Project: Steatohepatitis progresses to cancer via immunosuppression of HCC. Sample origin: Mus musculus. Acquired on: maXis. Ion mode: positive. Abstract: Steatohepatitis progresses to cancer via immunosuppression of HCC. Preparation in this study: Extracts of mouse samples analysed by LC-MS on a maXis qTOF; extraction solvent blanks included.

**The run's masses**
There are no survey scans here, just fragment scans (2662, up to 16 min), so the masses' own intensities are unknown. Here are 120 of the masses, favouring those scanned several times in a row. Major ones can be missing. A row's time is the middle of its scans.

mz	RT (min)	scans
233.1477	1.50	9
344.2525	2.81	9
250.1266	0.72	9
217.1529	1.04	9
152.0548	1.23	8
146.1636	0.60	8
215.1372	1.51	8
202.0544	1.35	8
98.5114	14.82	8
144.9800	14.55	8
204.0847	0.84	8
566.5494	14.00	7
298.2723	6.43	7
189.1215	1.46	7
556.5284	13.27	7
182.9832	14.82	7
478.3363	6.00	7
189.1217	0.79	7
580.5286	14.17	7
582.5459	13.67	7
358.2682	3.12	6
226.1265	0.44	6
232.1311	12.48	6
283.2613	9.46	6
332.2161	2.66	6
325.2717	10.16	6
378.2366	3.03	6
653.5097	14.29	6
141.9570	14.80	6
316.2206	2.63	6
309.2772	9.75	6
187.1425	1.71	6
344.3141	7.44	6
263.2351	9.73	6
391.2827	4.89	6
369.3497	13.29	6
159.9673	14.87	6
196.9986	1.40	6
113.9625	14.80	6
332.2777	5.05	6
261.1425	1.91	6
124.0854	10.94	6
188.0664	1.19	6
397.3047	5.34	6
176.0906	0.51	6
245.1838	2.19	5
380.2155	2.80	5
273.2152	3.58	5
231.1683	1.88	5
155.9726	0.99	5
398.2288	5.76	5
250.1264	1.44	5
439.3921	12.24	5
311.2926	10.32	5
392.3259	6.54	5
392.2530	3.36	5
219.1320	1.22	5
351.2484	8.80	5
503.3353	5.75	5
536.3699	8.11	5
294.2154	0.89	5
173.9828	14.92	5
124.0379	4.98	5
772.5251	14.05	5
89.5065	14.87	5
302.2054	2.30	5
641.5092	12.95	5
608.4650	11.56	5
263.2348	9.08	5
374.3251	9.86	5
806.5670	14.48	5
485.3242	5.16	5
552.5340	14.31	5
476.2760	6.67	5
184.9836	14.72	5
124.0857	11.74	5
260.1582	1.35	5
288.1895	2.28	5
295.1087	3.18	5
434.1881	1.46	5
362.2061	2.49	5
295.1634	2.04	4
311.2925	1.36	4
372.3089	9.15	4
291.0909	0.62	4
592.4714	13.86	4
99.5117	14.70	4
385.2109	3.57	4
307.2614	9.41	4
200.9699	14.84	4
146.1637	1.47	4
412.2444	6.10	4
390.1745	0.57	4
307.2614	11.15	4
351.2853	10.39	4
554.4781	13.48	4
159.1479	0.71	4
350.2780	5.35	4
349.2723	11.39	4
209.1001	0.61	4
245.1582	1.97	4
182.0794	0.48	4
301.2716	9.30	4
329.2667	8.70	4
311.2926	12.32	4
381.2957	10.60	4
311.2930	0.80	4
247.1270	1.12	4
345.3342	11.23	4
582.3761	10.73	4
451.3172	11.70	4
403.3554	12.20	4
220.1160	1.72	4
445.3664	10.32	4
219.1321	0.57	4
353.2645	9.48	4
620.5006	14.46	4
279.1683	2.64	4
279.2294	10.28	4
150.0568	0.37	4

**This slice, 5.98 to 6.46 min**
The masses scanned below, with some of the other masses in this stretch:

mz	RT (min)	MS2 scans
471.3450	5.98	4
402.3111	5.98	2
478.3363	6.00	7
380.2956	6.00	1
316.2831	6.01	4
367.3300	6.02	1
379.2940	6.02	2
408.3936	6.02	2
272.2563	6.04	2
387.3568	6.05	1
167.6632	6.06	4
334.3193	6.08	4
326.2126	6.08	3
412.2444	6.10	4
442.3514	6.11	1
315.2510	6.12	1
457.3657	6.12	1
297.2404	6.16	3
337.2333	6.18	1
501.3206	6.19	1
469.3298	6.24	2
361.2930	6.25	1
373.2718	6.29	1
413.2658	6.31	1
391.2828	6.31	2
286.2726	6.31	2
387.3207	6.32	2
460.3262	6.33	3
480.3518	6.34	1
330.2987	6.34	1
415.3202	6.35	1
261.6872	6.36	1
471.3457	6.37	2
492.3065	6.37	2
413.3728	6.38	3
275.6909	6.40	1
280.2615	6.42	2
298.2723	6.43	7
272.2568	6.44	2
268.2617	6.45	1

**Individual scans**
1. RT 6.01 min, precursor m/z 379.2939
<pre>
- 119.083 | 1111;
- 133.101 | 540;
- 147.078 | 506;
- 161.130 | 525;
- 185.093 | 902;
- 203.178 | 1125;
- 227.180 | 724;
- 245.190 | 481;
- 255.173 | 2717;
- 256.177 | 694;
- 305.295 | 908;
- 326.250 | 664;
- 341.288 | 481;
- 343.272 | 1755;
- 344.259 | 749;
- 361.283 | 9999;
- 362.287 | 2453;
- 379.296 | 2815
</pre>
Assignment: Tentative composition C22H39N2O3+.
Annotated peaks:
  119.083: C9H11+
  133.101: C10H13+
  147.078: C10H11O+
  161.130: C12H17+
  185.093: C13H13O+
  203.178: C15H23+
  245.190: C17H25O+
  305.295: C20H37N2+ loss of C2H2O3
  343.272: C22H35N2O+ loss of 2 H2O
  344.259: C22H34NO2+ loss of H2O + NH3
  361.283: C22H37N2O2+ loss of H2O
  379.296: precursor

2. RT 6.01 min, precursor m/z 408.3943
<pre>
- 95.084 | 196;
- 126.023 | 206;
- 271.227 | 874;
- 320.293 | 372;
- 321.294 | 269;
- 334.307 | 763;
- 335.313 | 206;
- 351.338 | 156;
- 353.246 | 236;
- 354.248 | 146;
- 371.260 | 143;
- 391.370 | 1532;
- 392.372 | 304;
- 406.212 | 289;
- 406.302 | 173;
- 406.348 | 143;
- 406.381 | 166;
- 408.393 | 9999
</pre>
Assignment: The ion is C25H50N3O+.

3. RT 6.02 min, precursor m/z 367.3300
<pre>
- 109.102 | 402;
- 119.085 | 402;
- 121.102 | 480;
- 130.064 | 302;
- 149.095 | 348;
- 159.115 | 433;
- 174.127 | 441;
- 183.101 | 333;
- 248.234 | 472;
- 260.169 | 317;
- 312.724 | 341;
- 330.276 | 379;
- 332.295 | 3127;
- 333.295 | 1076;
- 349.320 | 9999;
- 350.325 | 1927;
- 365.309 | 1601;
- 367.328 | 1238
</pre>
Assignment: Tentative composition C22H43N2O2+.
Annotated peaks:
  119.085: C9H11+
  121.102: C9H13+
  159.115: C12H15+
  174.127: C12H16N+
  248.234: C17H30N+
  332.295: C22H38NO+ loss of H2O + NH3
  349.320: C22H41N2O+ loss of H2O
  367.328: precursor

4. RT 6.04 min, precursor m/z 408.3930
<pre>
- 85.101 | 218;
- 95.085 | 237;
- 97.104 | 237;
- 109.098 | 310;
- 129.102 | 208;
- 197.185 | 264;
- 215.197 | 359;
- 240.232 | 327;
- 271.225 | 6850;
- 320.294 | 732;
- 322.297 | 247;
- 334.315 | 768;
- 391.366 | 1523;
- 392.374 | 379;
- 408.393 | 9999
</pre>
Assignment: The ion is C25H50N3O+. This scan alone may not settle the call.

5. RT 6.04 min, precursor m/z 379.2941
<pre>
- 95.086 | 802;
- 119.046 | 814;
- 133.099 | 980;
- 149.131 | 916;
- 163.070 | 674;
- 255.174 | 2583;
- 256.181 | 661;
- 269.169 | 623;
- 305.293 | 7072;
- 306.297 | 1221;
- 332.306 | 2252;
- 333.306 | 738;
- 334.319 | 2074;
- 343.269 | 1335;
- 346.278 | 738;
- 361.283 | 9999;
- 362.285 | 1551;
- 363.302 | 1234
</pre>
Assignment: Tentative composition C22H39N2O3+.
Annotated peaks:
  95.086: C7H11+
  133.099: C10H13+
  149.131: C11H17+
  305.293: C20H37N2+ loss of C2H2O3
  343.269: C22H35N2O+ loss of 2 H2O
  361.283: C22H37N2O2+ loss of H2O

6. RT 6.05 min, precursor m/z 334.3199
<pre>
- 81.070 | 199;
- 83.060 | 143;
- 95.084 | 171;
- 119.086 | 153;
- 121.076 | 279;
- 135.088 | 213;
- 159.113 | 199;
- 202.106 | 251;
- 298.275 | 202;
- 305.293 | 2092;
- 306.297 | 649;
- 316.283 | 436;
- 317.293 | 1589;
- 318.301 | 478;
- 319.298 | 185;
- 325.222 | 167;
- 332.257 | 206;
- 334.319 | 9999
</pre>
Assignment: Tentative composition C21H40N3+.
Annotated peaks:
  81.070: C6H9+
  83.060: C4H7N2+
  95.084: C7H11+
  119.086: C9H11+
  121.076: C7H9N2+
  305.293: C20H37N2+ loss of CH3N
  317.293: C21H37N2+ loss of NH3
  334.319: precursor

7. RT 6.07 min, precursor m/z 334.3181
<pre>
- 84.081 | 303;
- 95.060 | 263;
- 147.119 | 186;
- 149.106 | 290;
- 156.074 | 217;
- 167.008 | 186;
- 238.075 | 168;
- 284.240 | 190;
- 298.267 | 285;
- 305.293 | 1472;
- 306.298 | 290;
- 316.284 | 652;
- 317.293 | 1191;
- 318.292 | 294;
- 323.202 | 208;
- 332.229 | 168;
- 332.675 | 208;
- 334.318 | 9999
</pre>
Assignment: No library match. Candidate ion formulas, none certain: C21H40N3+ 0.78. The first would be C21H39N3 as [M+H]+. If C21H40N3+: assigned product ions: 317.293 C21H37N2+, 305.293 C20H37N2+, 149.106 C9H13N2+, 95.060 C5H7N2+, 84.081 C5H10N+. Losses from the precursor: NH3 to 317.293.

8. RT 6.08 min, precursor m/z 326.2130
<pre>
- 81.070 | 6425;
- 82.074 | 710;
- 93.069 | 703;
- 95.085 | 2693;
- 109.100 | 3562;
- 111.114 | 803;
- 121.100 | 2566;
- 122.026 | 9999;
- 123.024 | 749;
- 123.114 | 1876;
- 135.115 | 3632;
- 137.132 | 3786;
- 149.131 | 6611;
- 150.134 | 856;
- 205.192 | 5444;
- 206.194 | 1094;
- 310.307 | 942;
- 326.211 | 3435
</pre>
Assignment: Tentatively S-farnesylcysteine, CC(C)=CCCC(C)=CCCC(C)=CCSCC(N)C(=O)O (C18H31NO2S, [M+H]+).
Candidates for C18H31NO2S [M+H]+, with the chance of each:
  S-farnesylcysteine, CC(C)=CCCC(C)=CCCC(C)=CCSCC(N)C(=O)O, p=0.66
  CC(C)=CCCC(C)=CCCC(C)=CCNC(CS)C(=O)O, p=0.08
  none of these, p=0.26
Annotated peaks:
  81.070: C6H9+
  93.069: C7H9+
  95.085: C7H11+
  109.100: C8H13+
  111.114: C8H15+
  121.100: C9H13+
  122.026: C3H8NO2S+
  123.024: C7H7S+
  123.114: C9H15+
  135.115: C10H15+
  137.132: C10H17+
  149.131: C11H17+
  205.192: C15H25+
  326.211: precursor

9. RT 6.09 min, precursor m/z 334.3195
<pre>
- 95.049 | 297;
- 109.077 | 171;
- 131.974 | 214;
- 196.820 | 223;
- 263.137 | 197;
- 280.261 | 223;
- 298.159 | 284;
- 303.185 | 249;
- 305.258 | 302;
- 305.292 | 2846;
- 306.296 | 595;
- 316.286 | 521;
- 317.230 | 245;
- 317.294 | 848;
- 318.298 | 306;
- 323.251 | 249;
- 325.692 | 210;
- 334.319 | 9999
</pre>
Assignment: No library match. Candidate ion formulas, none certain: C21H40N3+ 0.74. The first would be C21H39N3 as [M+H]+. If C21H40N3+: peaks explained: 317.294 C21H37N2+, 305.292 C20H37N2+. Losses from the precursor: NH3 to 317.294.

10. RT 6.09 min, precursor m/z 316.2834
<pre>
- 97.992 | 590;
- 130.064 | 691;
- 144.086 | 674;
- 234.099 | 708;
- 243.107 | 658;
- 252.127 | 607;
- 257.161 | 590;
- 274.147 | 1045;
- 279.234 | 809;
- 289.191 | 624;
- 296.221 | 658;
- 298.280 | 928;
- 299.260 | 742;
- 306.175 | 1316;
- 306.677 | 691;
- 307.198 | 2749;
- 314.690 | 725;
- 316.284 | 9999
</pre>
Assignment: Tentative composition C18H38NO3+. This scan alone may not settle the call.

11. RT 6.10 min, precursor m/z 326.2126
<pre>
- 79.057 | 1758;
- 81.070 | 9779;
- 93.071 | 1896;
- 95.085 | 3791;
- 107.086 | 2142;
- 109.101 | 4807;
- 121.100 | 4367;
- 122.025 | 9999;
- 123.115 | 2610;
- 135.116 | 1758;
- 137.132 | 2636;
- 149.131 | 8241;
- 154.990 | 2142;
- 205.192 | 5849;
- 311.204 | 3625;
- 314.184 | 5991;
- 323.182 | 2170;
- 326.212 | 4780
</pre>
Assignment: The ion is C18H32NO2S+. This scan alone may not settle the call.
Candidates for C18H31NO2S [M+H]+, with the chance of each:
  CC(C)=CCCC(C)=CCCC(C)=CCNC(CS)C(=O)O, p=0.25
  S-farnesylcysteine, CC(C)=CCCC(C)=CCCC(C)=CCSCC(N)C(=O)O, p=0.17
  CC(C)=CCCC(C)=CCCC(C)=CCSCCC(=O)NO, p=0.03
  none of these, p=0.55
Annotated peaks:
  81.070: C6H9+
  95.085: C7H11+
  107.086: C8H11+
  109.101: C8H13+
  121.100: C9H13+
  122.025: C3H8NO2S+
  123.115: C9H15+
  135.116: C10H15+
  137.132: C10H17+
  149.131: C11H17+
  205.192: C15H25+
  326.212: precursor

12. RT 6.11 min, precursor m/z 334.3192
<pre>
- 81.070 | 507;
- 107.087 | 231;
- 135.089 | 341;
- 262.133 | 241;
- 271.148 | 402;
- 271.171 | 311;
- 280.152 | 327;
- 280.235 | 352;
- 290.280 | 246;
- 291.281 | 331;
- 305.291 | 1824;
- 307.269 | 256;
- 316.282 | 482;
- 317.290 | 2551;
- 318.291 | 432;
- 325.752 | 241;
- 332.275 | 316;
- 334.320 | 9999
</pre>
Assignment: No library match. Candidate ion formulas, none certain: C21H40N3+ 0.84. The first would be C21H39N3 as [M+H]+. If C21H40N3+: assigned ions: 317.290 C21H37N2+, 305.291 C20H37N2+, 290.280 C20H36N+, 135.089 C8H11N2+, 81.070 C6H9+. Losses from the precursor: NH3 to 317.290.

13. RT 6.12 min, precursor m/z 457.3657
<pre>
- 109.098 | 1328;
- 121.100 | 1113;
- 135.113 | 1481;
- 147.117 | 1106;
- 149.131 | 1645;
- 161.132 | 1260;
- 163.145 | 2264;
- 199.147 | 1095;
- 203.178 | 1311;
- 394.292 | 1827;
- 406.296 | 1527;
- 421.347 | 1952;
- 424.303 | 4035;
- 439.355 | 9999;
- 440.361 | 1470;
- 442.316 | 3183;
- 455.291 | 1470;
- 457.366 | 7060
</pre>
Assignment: The ion is C30H49O3+.
Annotated peaks:
  121.100: C9H13+
  147.117: C11H15+
  149.131: C11H17+
  161.132: C12H17+
  163.145: C12H19+
  199.147: C15H19+
  203.178: C15H23+
  421.347: C30H45O+ loss of 2 H2O
  439.355: C30H47O2+ loss of H2O
  457.366: precursor

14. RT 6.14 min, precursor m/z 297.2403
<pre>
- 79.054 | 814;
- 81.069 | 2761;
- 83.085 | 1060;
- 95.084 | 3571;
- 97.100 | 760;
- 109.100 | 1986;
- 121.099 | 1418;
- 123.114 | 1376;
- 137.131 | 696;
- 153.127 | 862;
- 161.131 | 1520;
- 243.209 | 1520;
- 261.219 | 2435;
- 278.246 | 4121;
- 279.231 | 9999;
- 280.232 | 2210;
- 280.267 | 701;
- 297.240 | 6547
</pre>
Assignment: The ion is C18H33O3+.
Annotated peaks:
  79.054: C6H7+
  81.069: C6H9+
  83.085: C6H11+
  95.084: C7H11+
  97.100: C7H13+
  109.100: C8H13+
  121.099: C9H13+
  123.114: C9H15+
  137.131: C10H17+
  153.127: C10H17O+
  161.131: C12H17+
  243.209: C18H27+ loss of 3 H2O
  261.219: C18H29O+ loss of 2 H2O
  279.231: C18H31O2+ loss of H2O
  297.240: precursor

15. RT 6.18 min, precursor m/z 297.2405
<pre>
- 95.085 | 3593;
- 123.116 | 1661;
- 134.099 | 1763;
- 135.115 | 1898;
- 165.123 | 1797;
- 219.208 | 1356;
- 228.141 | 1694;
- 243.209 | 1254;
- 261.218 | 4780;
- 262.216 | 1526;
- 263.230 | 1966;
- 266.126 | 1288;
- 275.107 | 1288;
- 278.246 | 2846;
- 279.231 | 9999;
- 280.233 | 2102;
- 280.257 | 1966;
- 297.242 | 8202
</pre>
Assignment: The ion is C18H33O3+.

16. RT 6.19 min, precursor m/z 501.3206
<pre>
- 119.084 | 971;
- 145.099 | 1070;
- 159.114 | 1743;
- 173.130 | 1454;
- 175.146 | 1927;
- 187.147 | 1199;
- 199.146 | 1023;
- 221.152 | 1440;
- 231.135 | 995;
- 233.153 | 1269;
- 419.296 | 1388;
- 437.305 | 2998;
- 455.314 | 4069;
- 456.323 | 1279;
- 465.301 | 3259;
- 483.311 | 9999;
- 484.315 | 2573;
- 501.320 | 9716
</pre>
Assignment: The ion is C30H45O6+.
Annotated peaks:
  119.084: C9H11+
  145.099: C11H13+
  159.114: C12H15+
  173.130: C13H17+
  175.146: C13H19+
  187.147: C14H19+
  199.146: C15H19+
  221.152: C14H21O2+
  231.135: C15H19O2+
  233.153: C15H21O2+
  437.305: C29H41O3+ loss of CH2O2 + H2O
  455.314: C29H43O4+ loss of CH2O2
  465.301: C30H41O4+ loss of 2 H2O
  483.311: C30H43O5+ loss of H2O
  501.320: precursor

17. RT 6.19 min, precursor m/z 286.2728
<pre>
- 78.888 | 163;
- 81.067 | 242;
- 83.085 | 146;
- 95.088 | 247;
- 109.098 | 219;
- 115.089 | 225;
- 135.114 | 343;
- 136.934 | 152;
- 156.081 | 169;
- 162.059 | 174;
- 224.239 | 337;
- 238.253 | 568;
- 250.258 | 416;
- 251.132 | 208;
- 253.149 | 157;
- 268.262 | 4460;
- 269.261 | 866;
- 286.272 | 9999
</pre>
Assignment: Tentative composition C17H36NO2+. This ion alone may not settle the call.
Annotated peaks:
  81.067: C6H9+
  135.114: C10H15+
  238.253: C16H32N+ loss of CH4O2
  268.262: C17H34NO+ loss of H2O
  286.272: precursor

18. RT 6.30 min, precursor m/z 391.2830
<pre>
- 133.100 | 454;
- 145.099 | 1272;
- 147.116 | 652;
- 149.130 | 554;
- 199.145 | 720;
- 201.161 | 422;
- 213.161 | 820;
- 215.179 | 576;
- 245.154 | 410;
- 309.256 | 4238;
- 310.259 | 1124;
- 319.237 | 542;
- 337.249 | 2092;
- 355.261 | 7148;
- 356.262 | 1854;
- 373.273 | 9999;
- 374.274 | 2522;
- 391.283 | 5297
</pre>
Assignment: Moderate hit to 12-Ketolithocholic acid, CC(CCC(=O)O)C1CCC2C3CCC4CC(O)CCC4(C)C3CC(=O)C12C; C24H38O4 as [M+H]+. The formula is firmer than the structure.
Annotated peaks:
  145.099: C11H13+
  149.130: C11H17+
  199.145: C15H19+
  201.161: C15H21+
  213.161: C16H21+
  215.179: C16H23+
  245.154: C16H21O2+
  309.256: C23H33+
  319.237: C24H31+
  337.249: C24H33O+ loss of 3 H2O
  355.261: C24H35O2+ loss of 2 H2O
  373.273: C24H37O3+ loss of H2O
  391.283: precursor

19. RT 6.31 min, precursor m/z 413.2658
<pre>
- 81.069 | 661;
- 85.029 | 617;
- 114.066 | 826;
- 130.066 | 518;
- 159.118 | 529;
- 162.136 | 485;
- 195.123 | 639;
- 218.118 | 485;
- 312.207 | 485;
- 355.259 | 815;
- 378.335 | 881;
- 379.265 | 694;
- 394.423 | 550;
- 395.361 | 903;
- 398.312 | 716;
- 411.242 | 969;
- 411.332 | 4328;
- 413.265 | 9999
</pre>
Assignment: Appears at about the same time as scan 18, and together they fit one molecule, C24H38O4, as [M+H]+ there and [M+Na]+ here. So this ion is probably C24H38NaO4+.

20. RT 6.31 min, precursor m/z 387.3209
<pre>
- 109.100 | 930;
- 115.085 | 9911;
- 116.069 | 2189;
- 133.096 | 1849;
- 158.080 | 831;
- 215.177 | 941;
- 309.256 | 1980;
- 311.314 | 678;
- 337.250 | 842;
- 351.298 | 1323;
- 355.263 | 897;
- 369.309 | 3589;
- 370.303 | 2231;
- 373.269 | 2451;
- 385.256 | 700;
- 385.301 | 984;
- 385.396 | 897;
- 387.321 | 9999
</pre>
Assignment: Likely formula C21H42N2O4 ([M+H]+, ion C21H43N2O4+).
Candidates for C21H42N2O4 [M+H]+, with the chance of each:
  CCCCCCCCCCCCCC(O)CC(=O)NCCCC(N)C(=O)O (in silico), p=0.11
  3-hydroxyhexadecanoyl ornithine, CCCCCCCCCCCCCC(O)CC(=O)NC(CCCN)C(=O)O, p=0.10
  CCCCCCCCCCCCC(O)CC(=O)NCCCCC(N)C(=O)O (in silico), p=0.04
  none of these, p=0.75
Annotated peaks:
  109.100: C8H13+
  115.085: C5H11N2O+
  116.069: C5H10NO2+
  133.096: C5H13N2O2+
  158.080: C7H12NO3+
  351.298: C21H39N2O2+ loss of 2 H2O
  369.309: C21H41N2O3+ loss of H2O
  387.321: precursor

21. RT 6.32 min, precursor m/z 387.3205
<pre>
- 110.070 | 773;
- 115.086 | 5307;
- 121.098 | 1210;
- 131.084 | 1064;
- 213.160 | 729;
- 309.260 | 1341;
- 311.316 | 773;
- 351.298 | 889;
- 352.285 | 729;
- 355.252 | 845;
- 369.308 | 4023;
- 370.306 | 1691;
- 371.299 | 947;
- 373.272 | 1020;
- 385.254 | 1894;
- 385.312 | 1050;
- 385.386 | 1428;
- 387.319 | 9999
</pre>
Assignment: Tentative composition C21H43N2O4+.
Annotated peaks:
  115.086: C5H11N2O+
  131.084: C10H11+
  213.160: C11H21N2O2+
  351.298: C21H39N2O2+ loss of 2 H2O
  352.285: C21H38NO3+ loss of H2O + NH3
  369.308: C21H41N2O3+ loss of H2O
  387.319: precursor

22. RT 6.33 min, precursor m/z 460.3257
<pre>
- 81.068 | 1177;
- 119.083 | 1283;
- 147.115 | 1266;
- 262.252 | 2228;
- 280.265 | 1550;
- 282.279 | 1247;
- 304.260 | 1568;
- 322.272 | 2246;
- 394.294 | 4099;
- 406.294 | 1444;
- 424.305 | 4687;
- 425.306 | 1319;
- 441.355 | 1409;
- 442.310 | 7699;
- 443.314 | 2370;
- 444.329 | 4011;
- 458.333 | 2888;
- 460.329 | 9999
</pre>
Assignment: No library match. Candidate ion formulas, none certain: C24H46NO7+ 0.23. Losses from the precursor: 2 H2O to 424.305, 3 H2O to 406.294, C6H12O6 to 280.265.

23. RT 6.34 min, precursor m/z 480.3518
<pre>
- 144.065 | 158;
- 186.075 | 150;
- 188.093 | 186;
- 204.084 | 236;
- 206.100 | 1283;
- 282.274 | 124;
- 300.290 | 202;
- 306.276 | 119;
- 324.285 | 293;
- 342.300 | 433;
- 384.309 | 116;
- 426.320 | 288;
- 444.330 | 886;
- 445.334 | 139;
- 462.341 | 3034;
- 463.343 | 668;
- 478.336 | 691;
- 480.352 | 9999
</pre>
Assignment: Tentative composition C24H50NO8+.
Candidates for C24H49NO8 [M+H]+, with the chance of each:
  CCCCCCCCCCCCCCC(O)C(O)C(N)C(O)C1OC(CO)C(O)C(O)C1O, p=0.16
  CCCCCCCCCCCCCCCC(O)C(N)C(O)C1(O)OC(CO)C(O)C(O)C1O, p=0.05
  CCCCCCCCCCCCCCC(O)C(O)C(N)COC(O)C(O)=C(O)C(O)CCO, p=0.05
  none of these, p=0.74
Annotated peaks:
  144.065: C6H10NO3+
  186.075: C8H12NO4+
  204.084: C8H14NO5+
  206.100: C8H16NO5+
  282.274: C18H36NO+
  300.290: C18H38NO2+
  342.300: C20H40NO3+
  426.320: C24H44NO5+ loss of 3 H2O
  444.330: C24H46NO6+ loss of 2 H2O
  462.341: C24H48NO7+ loss of H2O
  480.352: precursor

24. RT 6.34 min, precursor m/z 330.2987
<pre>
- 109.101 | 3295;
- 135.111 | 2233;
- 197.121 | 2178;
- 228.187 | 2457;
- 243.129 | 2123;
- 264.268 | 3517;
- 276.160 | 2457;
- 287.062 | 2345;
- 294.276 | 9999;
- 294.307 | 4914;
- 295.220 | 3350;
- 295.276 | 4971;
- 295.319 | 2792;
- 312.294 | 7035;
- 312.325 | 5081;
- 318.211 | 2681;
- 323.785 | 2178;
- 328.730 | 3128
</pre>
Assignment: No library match. Formula: undetermined. Losses from the precursor: 2 H2O to 294.276. By mass alone: 109.101 C8H13+.

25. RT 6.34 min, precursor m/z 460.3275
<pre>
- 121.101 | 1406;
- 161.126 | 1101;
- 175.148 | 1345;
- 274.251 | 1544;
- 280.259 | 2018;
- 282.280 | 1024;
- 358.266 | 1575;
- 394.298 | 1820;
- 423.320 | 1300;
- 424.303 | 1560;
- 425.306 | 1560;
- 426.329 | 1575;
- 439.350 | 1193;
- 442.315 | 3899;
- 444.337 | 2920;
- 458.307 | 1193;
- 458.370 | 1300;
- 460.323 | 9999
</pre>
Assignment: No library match. Formula: undetermined. Losses from the precursor: H2O to 442.315, 2 H2O to 424.303. By mass alone: 121.101 C9H13+.

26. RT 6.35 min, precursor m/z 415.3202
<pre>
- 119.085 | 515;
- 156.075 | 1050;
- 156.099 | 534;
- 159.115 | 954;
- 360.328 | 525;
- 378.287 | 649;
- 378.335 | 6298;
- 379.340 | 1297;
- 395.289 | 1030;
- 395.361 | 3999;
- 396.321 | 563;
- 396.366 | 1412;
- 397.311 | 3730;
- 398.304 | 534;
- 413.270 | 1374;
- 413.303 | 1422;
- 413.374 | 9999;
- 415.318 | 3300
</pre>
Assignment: Tentative composition C27H43O3+. This scan alone may not settle the call. Some main peaks are unassigned, so the spectrum may be mixed.

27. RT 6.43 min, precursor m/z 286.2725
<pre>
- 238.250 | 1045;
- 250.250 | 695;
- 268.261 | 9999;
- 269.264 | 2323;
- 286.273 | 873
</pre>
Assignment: Tentatively 1-aminoheptadec-3-ene-1,2-diol, CCCCCCCCCCCCCC=CC(O)C(N)O or a related isomer (C17H35NO2, [M+H]+).
Annotated peaks:
  238.250: C16H32N+ loss of CH4O2
  250.250: C17H32N+ loss of 2 H2O
  268.261: C17H34NO+ loss of H2O
  286.273: precursor

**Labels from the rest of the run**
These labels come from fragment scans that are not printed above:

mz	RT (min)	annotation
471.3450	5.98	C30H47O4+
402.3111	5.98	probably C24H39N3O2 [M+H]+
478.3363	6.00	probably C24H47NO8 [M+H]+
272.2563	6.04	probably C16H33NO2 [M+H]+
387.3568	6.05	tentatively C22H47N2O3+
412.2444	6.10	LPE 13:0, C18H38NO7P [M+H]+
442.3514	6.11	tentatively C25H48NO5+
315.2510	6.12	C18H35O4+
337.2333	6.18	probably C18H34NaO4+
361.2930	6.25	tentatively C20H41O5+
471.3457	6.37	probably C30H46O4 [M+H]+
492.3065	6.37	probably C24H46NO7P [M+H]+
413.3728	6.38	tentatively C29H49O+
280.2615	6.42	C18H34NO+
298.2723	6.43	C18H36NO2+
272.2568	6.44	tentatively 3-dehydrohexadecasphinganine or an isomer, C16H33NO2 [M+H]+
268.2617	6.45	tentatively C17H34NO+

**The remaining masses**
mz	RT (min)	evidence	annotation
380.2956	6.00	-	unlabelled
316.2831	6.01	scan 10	tentatively C18H38NO3+
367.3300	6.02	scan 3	tentatively C22H43N2O2+
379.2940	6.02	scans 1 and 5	tentatively C22H39N2O3+
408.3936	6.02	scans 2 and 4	probably C25H50N3O+
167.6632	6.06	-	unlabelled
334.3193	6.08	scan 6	tentatively C21H40N3+
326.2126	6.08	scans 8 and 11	tentatively S-farnesylcysteine, C18H31NO2S [M+H]+
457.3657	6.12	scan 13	C30H49O3+
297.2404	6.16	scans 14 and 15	C18H33O3+
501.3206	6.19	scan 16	C30H45O6+
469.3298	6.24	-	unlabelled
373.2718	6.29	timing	probably [M+H-H2O]+ of the molecule that gives 391.2828 (tentatively 12-Ketolithocholic acid or an isomer)
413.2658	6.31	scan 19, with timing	probably [M+Na]+ of the molecule that gives 391.2828 (tentatively 12-Ketolithocholic acid or an isomer)
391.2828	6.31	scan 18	tentatively 12-Ketolithocholic acid or an isomer, C24H38O4 [M+H]+
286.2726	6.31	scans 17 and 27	tentatively 1-aminoheptadec-3-ene-1,2-diol or an isomer, C17H35NO2 [M+H]+
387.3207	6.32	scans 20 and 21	probably C21H42N2O4 [M+H]+
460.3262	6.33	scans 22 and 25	unlabelled
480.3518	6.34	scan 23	tentatively C24H50NO8+
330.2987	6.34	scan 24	unlabelled
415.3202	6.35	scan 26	tentatively C27H43O3+ (the spectrum may be mixed)
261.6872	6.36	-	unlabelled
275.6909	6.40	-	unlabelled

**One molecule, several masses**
- At 6.31 min, 3 masses probably come from one molecule, tentatively 12-Ketolithocholic acid or an isomer (C24H38O4): 391.2828 [M+H]+, 413.2658 [M+Na]+ and 373.2718 [M+H-H2O]+.